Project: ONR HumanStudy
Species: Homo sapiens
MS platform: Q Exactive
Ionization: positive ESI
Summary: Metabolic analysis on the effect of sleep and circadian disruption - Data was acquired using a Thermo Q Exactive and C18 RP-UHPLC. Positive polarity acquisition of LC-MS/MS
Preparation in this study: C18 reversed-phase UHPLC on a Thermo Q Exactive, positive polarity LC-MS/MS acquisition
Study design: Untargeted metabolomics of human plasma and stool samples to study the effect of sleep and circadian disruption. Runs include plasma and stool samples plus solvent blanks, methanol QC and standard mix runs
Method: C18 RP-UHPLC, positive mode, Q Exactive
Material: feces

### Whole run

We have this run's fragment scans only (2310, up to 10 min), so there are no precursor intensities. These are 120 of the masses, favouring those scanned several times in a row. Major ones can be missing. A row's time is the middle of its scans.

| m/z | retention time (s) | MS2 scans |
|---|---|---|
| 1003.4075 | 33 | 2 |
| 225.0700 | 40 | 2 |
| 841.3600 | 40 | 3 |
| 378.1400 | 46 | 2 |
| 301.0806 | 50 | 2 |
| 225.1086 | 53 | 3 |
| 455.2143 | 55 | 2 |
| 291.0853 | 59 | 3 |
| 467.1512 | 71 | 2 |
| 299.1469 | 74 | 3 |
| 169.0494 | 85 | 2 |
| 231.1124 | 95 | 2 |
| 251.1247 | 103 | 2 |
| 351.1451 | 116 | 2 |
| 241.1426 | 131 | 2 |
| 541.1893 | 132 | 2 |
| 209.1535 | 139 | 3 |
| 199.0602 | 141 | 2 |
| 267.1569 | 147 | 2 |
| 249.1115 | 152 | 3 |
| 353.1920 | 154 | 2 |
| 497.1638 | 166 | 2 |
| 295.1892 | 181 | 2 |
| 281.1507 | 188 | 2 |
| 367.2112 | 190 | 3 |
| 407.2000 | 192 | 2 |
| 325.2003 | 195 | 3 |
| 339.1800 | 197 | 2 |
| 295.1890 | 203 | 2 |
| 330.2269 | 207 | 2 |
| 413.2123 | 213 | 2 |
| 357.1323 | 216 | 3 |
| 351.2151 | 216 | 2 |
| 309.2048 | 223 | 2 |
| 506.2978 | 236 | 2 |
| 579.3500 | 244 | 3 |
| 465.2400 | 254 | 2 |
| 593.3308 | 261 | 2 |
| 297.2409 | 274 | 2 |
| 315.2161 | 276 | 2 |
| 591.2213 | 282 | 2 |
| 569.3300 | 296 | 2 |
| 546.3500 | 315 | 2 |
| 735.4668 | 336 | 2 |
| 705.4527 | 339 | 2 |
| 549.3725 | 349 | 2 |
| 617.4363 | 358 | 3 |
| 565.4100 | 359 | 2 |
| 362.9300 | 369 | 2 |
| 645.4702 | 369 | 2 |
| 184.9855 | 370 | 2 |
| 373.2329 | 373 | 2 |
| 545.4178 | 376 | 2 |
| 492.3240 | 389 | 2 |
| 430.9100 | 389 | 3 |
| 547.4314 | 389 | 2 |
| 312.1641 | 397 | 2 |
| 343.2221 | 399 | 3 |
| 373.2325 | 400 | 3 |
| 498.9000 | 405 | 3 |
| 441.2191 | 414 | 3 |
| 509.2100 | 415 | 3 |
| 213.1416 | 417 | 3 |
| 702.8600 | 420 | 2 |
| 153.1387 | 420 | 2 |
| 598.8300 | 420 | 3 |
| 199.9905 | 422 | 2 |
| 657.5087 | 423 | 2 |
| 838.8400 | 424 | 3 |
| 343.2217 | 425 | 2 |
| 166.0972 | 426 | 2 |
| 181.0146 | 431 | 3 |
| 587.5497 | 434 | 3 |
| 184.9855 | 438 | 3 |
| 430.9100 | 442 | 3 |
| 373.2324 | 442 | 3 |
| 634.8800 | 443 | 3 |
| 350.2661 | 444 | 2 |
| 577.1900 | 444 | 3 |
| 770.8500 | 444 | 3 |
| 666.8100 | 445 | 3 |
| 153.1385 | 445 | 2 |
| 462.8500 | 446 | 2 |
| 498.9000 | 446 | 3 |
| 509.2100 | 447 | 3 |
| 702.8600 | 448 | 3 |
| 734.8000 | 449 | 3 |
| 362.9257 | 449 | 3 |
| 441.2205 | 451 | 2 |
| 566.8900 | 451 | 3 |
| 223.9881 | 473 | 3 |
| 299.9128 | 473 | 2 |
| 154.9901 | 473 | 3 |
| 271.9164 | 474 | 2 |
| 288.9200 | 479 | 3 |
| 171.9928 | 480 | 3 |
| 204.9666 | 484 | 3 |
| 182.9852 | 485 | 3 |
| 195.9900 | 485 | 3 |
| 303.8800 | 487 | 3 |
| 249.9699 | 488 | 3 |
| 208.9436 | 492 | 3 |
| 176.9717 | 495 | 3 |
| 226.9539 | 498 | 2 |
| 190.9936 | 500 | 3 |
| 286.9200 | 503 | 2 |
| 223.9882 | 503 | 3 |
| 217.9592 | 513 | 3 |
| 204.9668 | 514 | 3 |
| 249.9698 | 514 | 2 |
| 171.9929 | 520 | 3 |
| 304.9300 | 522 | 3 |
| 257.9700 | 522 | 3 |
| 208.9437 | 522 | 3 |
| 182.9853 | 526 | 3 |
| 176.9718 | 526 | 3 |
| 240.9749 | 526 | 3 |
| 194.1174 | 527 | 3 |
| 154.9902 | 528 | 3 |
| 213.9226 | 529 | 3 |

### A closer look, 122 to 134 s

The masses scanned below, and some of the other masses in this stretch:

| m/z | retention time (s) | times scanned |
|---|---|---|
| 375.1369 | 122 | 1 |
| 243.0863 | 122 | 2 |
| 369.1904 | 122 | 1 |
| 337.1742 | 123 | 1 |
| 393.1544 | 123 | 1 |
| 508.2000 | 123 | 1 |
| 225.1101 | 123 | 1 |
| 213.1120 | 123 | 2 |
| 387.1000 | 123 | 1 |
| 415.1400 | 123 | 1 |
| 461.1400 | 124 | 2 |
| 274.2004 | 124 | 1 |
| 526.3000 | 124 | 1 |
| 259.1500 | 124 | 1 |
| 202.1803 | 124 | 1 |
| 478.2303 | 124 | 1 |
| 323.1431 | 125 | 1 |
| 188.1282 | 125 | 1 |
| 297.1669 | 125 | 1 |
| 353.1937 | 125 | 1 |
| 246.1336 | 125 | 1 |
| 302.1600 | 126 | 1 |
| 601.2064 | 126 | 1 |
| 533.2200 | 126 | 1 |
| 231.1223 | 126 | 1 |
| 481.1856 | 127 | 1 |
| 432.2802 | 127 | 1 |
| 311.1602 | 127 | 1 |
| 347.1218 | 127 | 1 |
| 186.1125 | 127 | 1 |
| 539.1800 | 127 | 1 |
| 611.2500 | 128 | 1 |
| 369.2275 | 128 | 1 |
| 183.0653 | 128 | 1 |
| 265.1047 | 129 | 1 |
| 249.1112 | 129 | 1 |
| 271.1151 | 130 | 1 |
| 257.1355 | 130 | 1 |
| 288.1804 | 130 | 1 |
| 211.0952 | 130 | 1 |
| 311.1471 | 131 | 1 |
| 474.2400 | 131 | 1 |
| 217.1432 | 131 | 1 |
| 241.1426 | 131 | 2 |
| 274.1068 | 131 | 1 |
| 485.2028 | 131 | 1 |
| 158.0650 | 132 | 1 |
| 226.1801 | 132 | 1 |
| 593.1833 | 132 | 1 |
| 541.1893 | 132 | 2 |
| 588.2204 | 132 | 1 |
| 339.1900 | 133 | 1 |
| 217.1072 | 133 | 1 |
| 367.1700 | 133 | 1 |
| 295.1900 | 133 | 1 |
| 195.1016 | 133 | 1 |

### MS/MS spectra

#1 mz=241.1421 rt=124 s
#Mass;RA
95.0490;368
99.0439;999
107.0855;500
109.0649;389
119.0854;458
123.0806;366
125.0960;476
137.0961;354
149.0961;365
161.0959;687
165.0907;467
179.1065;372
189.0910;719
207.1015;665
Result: By mass alone: 119.0854 C9H11+, 107.0855 C8H11+. Formula: undetermined. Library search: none.

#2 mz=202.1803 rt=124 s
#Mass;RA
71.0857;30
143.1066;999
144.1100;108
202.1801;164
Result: [M]+ of C11H24NO2; best candidate, uncertain: Hexanoylcholine, CCCCCC(=O)OCC[N+](C)(C)C. Likely class: Organonitrogen compounds.
Structure candidates for C11H24NO2 [M]+, most likely first: Hexanoylcholine, CCCCCC(=O)OCC[N+](C)(C)C: 0.51; something else: 0.49
Peaks: 143.1066 C8H15O2+ (loss of C3H9N); 202.1801 precursor

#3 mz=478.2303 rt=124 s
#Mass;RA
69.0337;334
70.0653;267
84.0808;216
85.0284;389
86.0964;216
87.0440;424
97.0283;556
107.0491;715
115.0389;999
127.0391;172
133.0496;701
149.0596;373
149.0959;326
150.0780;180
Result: Composition C21H36NO11+; not identified further. Likely class: Fatty Acyls.
Peaks: 69.0337 C4H5O+; 85.0284 C4H5O2+; 87.0440 C4H7O2+; 97.0283 C5H5O2+; 107.0491 C7H7O+; 115.0389 C5H7O3+; 127.0391 C6H7O3+; 133.0496 C5H9O4+; 149.0596 C9H9O2+; 149.0959 C10H13O+

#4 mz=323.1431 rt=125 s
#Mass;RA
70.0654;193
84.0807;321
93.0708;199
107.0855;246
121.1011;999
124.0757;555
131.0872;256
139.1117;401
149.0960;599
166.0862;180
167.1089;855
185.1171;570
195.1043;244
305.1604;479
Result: By mass alone: 121.1011 C9H13+, 107.0855 C8H11+, 93.0708 C7H9+, 84.0807 C5H10N+, 70.0654 C4H8N+. Commonly read as 84.0807 (lysine or pipecolate immonium), 70.0654 (proline immonium), though other structures fit. Formula: undetermined. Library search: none.

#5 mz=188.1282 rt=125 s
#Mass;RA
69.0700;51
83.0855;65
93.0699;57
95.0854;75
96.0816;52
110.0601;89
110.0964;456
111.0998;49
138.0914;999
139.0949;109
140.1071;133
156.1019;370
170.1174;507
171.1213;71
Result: C9H18NO3+; most likely C9H17NO3 as [M+H]+. No structure assigned.
Peaks: 69.0700 C5H9+; 83.0855 C6H11+; 93.0699 C7H9+; 95.0854 C7H11+ (loss of C2H7NO3); 96.0816 C6H10N+ (loss of C3H8O3); 110.0601 C6H8NO+; 110.0964 C7H12N+ (loss of C2H6O3); 138.0914 C8H12NO+; 140.1071 C8H14NO+ (loss of CH4O2); 156.1019 C8H14NO2+ (loss of CH4O); 170.1174 C9H16NO2+ (loss of H2O)

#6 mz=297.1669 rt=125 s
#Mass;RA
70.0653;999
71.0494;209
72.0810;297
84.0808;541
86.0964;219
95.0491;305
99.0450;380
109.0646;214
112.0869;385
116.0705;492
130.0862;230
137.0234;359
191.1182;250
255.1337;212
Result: By mass alone: 116.0705 C5H10NO2+, 99.0450 C5H7O2+, 86.0964 C5H12N+, 84.0808 C5H10N+, 72.0810 C4H10N+, 70.0653 C4H8N+. Commonly read as 86.0964 (leucine or isoleucine immonium), 84.0808 (lysine or pipecolate immonium), 70.0653 (proline immonium), though other structures fit. Formula: undetermined. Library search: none.

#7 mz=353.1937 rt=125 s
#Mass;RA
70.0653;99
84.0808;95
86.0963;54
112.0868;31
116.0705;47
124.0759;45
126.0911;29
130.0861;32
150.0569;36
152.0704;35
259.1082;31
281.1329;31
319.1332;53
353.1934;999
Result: By mass alone: 116.0705 C5H10NO2+, 86.0963 C5H12N+, 84.0808 C5H10N+, 70.0653 C4H8N+. Commonly read as 86.0963 (leucine or isoleucine immonium), 84.0808 (lysine or pipecolate immonium), 70.0653 (proline immonium), though other structures fit. Formula: undetermined. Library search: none.

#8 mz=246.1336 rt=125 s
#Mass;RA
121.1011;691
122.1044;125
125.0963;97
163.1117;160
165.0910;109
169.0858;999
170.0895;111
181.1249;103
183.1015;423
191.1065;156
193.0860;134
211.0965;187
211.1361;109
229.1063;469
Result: C11H20NO5+; most likely C11H16O5 as [M+NH4]+. No structure assigned.
Peaks: 121.1011 C9H13+; 165.0910 C10H13O2+; 169.0858 C9H13O3+ (loss of C2H7NO2); 183.1015 C10H15O3+ (loss of CH5NO2); 193.0860 C11H13O3+ (loss of 2 H2O + NH3); 211.0965 C11H15O4+ (loss of H2O + NH3); 229.1063 C11H17O5+ (loss of NH3)

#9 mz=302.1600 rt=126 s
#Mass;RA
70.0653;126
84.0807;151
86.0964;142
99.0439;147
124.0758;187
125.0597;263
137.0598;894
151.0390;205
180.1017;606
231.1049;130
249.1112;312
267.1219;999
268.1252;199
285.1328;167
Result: Composition C14H24NO6+; not identified further.
Peaks: 99.0439 C5H7O2+; 125.0597 C7H9O2+; 137.0598 C8H9O2+; 151.0390 C8H7O3+; 180.1017 C10H14NO2+; 249.1112 C14H17O4+ (loss of 2 H2O + NH3); 267.1219 C14H19O5+ (loss of H2O + NH3); 285.1328 C14H21O6+ (loss of NH3)

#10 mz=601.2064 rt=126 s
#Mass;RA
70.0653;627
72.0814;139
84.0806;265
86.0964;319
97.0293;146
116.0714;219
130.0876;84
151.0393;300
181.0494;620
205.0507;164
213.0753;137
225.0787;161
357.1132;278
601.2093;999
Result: By mass alone: 116.0714 C5H10NO2+, 97.0293 C5H5O2+, 86.0964 C5H12N+, 84.0806 C5H10N+, 72.0814 C4H10N+, 70.0653 C4H8N+. Commonly read as 86.0964 (leucine or isoleucine immonium), 84.0806 (lysine or pipecolate immonium), 70.0653 (proline immonium), though other structures fit. Formula: undetermined. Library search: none.

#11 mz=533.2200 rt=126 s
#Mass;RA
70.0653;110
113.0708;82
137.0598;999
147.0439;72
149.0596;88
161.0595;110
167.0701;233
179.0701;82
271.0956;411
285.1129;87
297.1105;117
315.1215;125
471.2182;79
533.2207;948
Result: By mass alone: 113.0708 C5H9N2O+, 70.0653 C4H8N+. Formula: undetermined. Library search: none.

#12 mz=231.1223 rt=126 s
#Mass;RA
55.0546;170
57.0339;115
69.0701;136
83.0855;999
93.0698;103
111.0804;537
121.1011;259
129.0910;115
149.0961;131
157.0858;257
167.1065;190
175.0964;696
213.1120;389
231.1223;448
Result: Composition C11H19O5+; not identified further.
Peaks: 55.0546 C4H7+; 57.0339 C3H5O+; 69.0701 C5H9+; 83.0855 C6H11+; 93.0698 C7H9+; 111.0804 C7H11O+; 121.1011 C9H13+; 129.0910 C7H13O2+; 149.0961 C10H13O+; 157.0858 C8H13O3+ (loss of C3H6O2); 167.1065 C10H15O2+ (loss of CH2O2 + H2O); 175.0964 C8H15O4+ (loss of C3H4O); 213.1120 C11H17O4+ (loss of H2O); 231.1223 precursor

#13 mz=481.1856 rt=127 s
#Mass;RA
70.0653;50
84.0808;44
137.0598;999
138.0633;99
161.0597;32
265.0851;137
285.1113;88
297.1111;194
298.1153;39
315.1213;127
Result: Ion formula probably C27H29O8+.
Peaks: 137.0598 C8H9O2+; 265.0851 C17H13O3+; 285.1113 C17H17O4+; 297.1111 C18H17O4+; 315.1213 C18H19O5+

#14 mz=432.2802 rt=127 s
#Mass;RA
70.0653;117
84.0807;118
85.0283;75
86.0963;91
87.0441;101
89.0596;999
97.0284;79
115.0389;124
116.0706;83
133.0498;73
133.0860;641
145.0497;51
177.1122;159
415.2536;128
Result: Likely Nonaethylene glycol, OCCOCCOCCOCCOCCOCCOCCOCCOCCO (C18H38O10, [M+NH4]+).
Structure candidates for C18H38O10 [M+NH4]+, most likely first: Nonaethylene glycol, OCCOCCOCCOCCOCCOCCOCCOCCOCCO: 0.81; something else: 0.19
Peaks: 85.0283 C4H5O2+; 87.0441 C4H7O2+; 89.0596 C4H9O2+; 97.0284 C5H5O2+; 115.0389 C5H7O3+; 133.0498 C5H9O4+; 133.0860 C6H13O3+; 145.0497 C6H9O4+; 177.1122 C8H17O4+; 415.2536 C18H39O10+ (loss of NH3)

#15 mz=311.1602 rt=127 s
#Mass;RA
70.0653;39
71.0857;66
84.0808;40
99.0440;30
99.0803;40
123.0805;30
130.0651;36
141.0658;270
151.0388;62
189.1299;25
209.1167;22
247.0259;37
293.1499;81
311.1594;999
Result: Ion formula probably C15H23N2O5+. This spectrum alone may not be enough to confirm it.
Peaks: 70.0653 C4H8N+; 71.0857 C5H11+; 84.0808 C5H10N+; 99.0440 C5H7O2+; 99.0803 C6H11O+; 123.0805 C8H11O+; 130.0651 C9H8N+; 141.0658 C6H9N2O2+; 151.0388 C8H7O3+; 209.1167 C12H17O3+; 293.1499 C15H21N2O4+ (loss of H2O); 311.1594 precursor

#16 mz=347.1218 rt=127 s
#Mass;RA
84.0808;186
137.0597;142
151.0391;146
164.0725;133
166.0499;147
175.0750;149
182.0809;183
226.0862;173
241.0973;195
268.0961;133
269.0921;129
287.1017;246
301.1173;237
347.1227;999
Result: Ion formula probably C17H19N2O6+. This scan alone may not settle the call.
Peaks: 84.0808 C5H10N+; 137.0597 C8H9O2+; 151.0391 C8H7O3+; 166.0499 C8H8NO3+; 175.0750 C11H11O2+; 182.0809 C9H12NO3+; 226.0862 C14H12NO2+; 241.0973 C14H13N2O2+; 268.0961 C16H14NO3+ (loss of CH5NO3); 269.0921 C15H13N2O3+ (loss of C2H6O3); 287.1017 C15H15N2O4+ (loss of C2H4O2); 301.1173 C16H17N2O4+ (loss of CH2O2); 347.1227 precursor

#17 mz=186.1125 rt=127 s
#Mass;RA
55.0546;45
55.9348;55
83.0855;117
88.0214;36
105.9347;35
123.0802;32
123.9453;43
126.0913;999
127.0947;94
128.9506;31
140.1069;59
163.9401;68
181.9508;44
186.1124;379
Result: C9H16NO3+; most likely C9H15NO3 as [M+H]+. No structure assigned.
Peaks: 55.0546 C4H7+; 83.0855 C6H11+; 126.0913 C7H12NO+ (loss of C2H4O2); 140.1069 C8H14NO+ (loss of CH2O2); 186.1124 precursor

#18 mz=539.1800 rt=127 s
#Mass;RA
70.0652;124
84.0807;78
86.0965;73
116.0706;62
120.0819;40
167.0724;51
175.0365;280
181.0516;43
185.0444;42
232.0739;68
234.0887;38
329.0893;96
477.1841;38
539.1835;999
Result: By mass alone: 116.0706 C5H10NO2+, 86.0965 C5H12N+, 84.0807 C5H10N+, 70.0652 C4H8N+. Commonly read as 86.0965 (leucine or isoleucine immonium), 84.0807 (lysine or pipecolate immonium), 70.0652 (proline immonium), though other structures fit. Formula: undetermined. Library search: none.

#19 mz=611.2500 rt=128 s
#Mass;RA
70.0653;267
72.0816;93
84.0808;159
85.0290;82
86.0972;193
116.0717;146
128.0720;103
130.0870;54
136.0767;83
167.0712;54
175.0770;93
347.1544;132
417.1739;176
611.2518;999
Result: By mass alone: 136.0767 C8H10NO+, 130.0870 C6H12NO2+, 116.0717 C5H10NO2+, 86.0972 C5H12N+, 85.0290 C4H5O2+, 84.0808 C5H10N+, 72.0816 C4H10N+, 70.0653 C4H8N+. Commonly read as 136.0767 (tyrosine immonium), 86.0972 (leucine or isoleucine immonium), 84.0808 (lysine or pipecolate immonium), though other structures fit. Formula: undetermined. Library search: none.

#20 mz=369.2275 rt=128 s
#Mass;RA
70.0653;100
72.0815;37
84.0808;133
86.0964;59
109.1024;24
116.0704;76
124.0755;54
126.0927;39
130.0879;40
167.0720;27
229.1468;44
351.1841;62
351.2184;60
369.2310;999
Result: Neutral losses: H2O to 351.2184. Tentative formulas, best first: C21H29N4O2+ 0.86. If right, neutral C21H28N4O2, [M+H]+. If C21H29N4O2+: assigned ions: 351.2184 C21H27N4O+, 124.0755 C7H10NO+, 116.0704 C5H10NO2+, 86.0964 C5H12N+, 84.0808 C5H10N+, 72.0815 C4H10N+, 70.0653 C4H8N+. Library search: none.

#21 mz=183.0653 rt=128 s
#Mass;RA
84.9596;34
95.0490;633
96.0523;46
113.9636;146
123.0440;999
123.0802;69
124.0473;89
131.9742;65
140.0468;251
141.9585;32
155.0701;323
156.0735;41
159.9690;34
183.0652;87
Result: C9H11O4+; most likely C9H10O4 as [M+H]+. No structure assigned.
Structure candidates for C9H10O4 [M+H]+, most likely first: Syringaldehyde, COc1cc(C=O)cc(OC)c1O: 0.14; 5-hydroxy-2,4-dimethoxybenzaldehyde, COc1cc(OC)c(C=O)cc1O: 0.03; 4-hydroxy-2,5-dimethoxybenzaldehyde, COc1cc(C=O)c(OC)cc1O: 0.03; something else: 0.80
Peaks: 95.0490 C6H7O+ (loss of C3H4O3); 123.0440 C7H7O2+ (loss of C2H4O2); 140.0468 C7H8O3+•; 155.0701 C8H11O3+ (loss of CO); 183.0652 precursor

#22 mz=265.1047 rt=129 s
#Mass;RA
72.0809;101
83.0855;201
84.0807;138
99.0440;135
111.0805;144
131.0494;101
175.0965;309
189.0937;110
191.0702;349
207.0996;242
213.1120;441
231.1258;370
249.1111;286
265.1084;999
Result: By mass alone: 84.0807 C5H10N+, 83.0855 C6H11+, 72.0809 C4H10N+. Commonly read as 84.0807 (lysine or pipecolate immonium), though other structures fit. Formula: undetermined. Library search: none.

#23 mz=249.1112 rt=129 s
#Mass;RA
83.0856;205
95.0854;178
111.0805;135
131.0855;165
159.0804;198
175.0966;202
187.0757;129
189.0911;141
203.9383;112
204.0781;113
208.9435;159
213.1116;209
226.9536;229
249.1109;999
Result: Neutral losses: C2H4O2 to 189.0911. By mass alone: 131.0855 C10H11+, 95.0854 C7H11+, 83.0856 C6H11+. Formula: undetermined. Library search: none.

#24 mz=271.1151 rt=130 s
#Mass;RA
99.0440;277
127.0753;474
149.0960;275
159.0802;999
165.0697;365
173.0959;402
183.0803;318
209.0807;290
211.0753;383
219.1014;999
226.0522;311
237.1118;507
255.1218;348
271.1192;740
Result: Formula: undetermined. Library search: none.

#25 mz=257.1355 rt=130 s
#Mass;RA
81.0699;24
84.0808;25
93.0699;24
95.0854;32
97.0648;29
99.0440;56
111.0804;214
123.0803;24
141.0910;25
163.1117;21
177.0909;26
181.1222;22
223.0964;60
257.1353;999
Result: By mass alone: 95.0854 C7H11+, 93.0699 C7H9+, 84.0808 C5H10N+, 81.0699 C6H9+. Formula: undetermined. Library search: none.

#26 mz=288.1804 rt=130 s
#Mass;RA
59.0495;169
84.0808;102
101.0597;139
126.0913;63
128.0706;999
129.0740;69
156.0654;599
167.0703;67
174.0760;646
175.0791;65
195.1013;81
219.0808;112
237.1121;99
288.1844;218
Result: C14H26NO5+; most likely C14H25NO5 as [M+H]+. No structure assigned. Likely class: Carboxylic acids and derivatives.
Peaks: 59.0495 C3H7O+; 84.0808 C5H10N+; 101.0597 C5H9O2+; 126.0913 C7H12NO+; 128.0706 C6H10NO2+; 156.0654 C7H10NO3+; 174.0760 C7H12NO4+; 195.1013 C11H15O3+

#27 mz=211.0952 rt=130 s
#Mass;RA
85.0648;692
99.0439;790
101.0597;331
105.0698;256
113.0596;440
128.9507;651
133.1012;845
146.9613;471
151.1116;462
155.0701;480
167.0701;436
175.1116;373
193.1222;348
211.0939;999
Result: Tentative formulas, best first: C11H15O4+ 0.74. If right, neutral C11H14O4, [M+H]+. If C11H15O4+: peaks explained: 167.0701 C9H11O3+, 155.0701 C8H11O3+, 133.1012 C10H13+, 113.0596 C6H9O2+, 105.0698 C8H9+, 101.0597 C5H9O2+, 99.0439 C5H7O2+, 85.0648 C5H9O+. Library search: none.

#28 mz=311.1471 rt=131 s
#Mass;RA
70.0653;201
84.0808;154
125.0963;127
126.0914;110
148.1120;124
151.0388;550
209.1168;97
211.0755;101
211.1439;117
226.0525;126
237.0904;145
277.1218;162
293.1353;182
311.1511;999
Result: Neutral losses: H2O to 293.1353. By mass alone: 148.1120 C10H14N+, 84.0808 C5H10N+, 70.0653 C4H8N+. Commonly read as 84.0808 (lysine or pipecolate immonium), 70.0653 (proline immonium), though other structures fit. Formula: undetermined. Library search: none.

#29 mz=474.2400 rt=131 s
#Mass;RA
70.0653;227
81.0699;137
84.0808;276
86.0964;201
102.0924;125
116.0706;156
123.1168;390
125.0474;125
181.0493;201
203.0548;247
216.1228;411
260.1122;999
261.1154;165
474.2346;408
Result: By mass alone: 123.1168 C9H15+, 116.0706 C5H10NO2+, 102.0924 C5H12NO+, 86.0964 C5H12N+, 84.0808 C5H10N+, 81.0699 C6H9+, 70.0653 C4H8N+. Commonly read as 86.0964 (leucine or isoleucine immonium), 84.0808 (lysine or pipecolate immonium), 70.0653 (proline immonium), though other structures fit. Formula: undetermined. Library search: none.

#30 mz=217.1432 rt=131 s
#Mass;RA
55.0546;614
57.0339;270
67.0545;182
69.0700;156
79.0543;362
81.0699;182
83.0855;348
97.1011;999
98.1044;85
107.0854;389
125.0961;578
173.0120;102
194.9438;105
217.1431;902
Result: Tentatively the lipid MG 8:0;O (C11H22O5, [M+H-H2O]+).
Peaks: 55.0546 C4H7+; 57.0339 C3H5O+; 67.0545 C5H7+; 69.0700 C5H9+; 79.0543 C6H7+; 81.0699 C6H9+; 83.0855 C6H11+; 97.1011 C7H13+; 107.0854 C8H11+; 217.1431 precursor

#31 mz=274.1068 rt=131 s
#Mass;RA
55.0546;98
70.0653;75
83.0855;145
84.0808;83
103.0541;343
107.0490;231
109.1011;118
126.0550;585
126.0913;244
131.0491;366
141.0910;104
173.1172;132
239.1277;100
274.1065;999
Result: Tentative formulas, best first: C15H16NO4+ 0.70. If right, neutral C15H15NO4, [M+H]+. If C15H16NO4+: peaks explained: 131.0491 C9H7O+, 126.0913 C7H12NO+, 126.0550 C6H8NO2+, 107.0490 C7H7O+, 103.0541 C8H7+, 84.0808 C5H10N+, 83.0855 C6H11+, 70.0653 C4H8N+, 55.0546 C4H7+. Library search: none.

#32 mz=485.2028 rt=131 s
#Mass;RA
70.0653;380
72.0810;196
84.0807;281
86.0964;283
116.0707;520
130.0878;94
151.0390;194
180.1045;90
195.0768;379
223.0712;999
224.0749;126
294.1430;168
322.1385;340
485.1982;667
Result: By mass alone: 116.0707 C5H10NO2+, 86.0964 C5H12N+, 84.0807 C5H10N+, 72.0810 C4H10N+, 70.0653 C4H8N+. Commonly read as 86.0964 (leucine or isoleucine immonium), 84.0807 (lysine or pipecolate immonium), 70.0653 (proline immonium), though other structures fit. Formula: undetermined. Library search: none.

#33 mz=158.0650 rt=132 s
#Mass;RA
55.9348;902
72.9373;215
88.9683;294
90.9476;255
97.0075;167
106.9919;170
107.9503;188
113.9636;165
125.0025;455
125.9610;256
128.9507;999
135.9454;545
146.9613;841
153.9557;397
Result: Formula: undetermined. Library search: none.

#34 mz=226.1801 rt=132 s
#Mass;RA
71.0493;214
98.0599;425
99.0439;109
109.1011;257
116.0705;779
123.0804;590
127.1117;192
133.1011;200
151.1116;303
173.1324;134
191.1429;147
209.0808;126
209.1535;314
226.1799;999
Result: Composition C13H24NO2+; not identified further.
Peaks: 71.0493 C4H7O+; 99.0439 C5H7O2+; 109.1011 C8H13+; 123.0804 C8H11O+; 127.1117 C8H15O+ (loss of C5H9NO); 133.1011 C10H13+; 151.1116 C10H15O+ (loss of C3H9NO); 173.1324 C13H17+ (loss of 2 H2O + NH3); 191.1429 C13H19O+ (loss of H2O + NH3); 209.1535 C13H21O2+ (loss of NH3); 226.1799 precursor

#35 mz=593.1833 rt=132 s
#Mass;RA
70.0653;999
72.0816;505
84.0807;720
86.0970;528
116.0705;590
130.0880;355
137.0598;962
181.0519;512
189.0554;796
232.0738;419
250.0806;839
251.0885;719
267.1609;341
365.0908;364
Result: By mass alone: 116.0705 C5H10NO2+, 86.0970 C5H12N+, 84.0807 C5H10N+, 72.0816 C4H10N+, 70.0653 C4H8N+. Commonly read as 86.0970 (leucine or isoleucine immonium), 84.0807 (lysine or pipecolate immonium), 70.0653 (proline immonium), though other structures fit. Formula: undetermined. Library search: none.

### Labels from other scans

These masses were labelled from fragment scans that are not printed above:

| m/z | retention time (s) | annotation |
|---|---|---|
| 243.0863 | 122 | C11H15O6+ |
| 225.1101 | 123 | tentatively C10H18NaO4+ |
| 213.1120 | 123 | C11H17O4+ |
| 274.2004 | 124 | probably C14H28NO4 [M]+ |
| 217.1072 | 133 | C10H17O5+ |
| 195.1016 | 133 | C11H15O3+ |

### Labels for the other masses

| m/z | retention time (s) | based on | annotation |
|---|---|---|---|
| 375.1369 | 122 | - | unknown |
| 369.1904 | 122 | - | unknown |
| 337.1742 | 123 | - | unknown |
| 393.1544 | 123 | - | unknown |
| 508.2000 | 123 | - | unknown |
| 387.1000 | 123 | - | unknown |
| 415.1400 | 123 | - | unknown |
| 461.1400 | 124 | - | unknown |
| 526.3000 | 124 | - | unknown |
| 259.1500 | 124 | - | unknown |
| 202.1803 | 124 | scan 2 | tentatively Hexanoylcholine, C11H24NO2 [M]+ |
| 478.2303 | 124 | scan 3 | C21H36NO11+ |
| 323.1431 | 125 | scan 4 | unknown |
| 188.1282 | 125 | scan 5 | probably C9H17NO3 [M+H]+ |
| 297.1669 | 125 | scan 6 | unknown |
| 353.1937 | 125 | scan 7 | unknown |
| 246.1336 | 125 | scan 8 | probably C11H16O5 [M+NH4]+ |
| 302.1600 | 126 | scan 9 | C14H24NO6+ |
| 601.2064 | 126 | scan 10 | unknown |
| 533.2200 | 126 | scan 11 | unknown |
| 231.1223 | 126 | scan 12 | C11H19O5+ |
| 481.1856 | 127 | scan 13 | tentatively C27H29O8+ |
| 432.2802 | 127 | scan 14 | likely Nonaethylene glycol, C18H38O10 [M+NH4]+, usually a lab contaminant |
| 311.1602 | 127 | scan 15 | tentatively C15H23N2O5+ |
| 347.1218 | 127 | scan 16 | tentatively C17H19N2O6+ |
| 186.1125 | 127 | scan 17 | probably C9H15NO3 [M+H]+ |
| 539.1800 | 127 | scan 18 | unknown |
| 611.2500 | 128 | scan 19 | unknown |
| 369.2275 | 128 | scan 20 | unknown |
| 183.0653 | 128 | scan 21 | probably C9H10O4 [M+H]+ |
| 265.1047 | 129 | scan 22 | unknown |
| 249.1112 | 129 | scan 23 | unknown |
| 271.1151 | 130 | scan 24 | unknown |
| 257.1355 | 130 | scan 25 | unknown |
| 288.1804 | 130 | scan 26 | probably C14H25NO5 [M+H]+ |
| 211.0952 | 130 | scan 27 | unknown |
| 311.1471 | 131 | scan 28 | unknown |
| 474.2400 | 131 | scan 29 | unknown |
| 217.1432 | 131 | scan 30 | tentatively MG 8:0;O, C11H22O5 [M+H-H2O]+ |
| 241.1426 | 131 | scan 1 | unknown |
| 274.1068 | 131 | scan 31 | unknown |
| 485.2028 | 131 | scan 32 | unknown |
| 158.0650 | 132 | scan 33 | unknown |
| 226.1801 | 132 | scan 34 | C13H24NO2+ |
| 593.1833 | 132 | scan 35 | unknown |
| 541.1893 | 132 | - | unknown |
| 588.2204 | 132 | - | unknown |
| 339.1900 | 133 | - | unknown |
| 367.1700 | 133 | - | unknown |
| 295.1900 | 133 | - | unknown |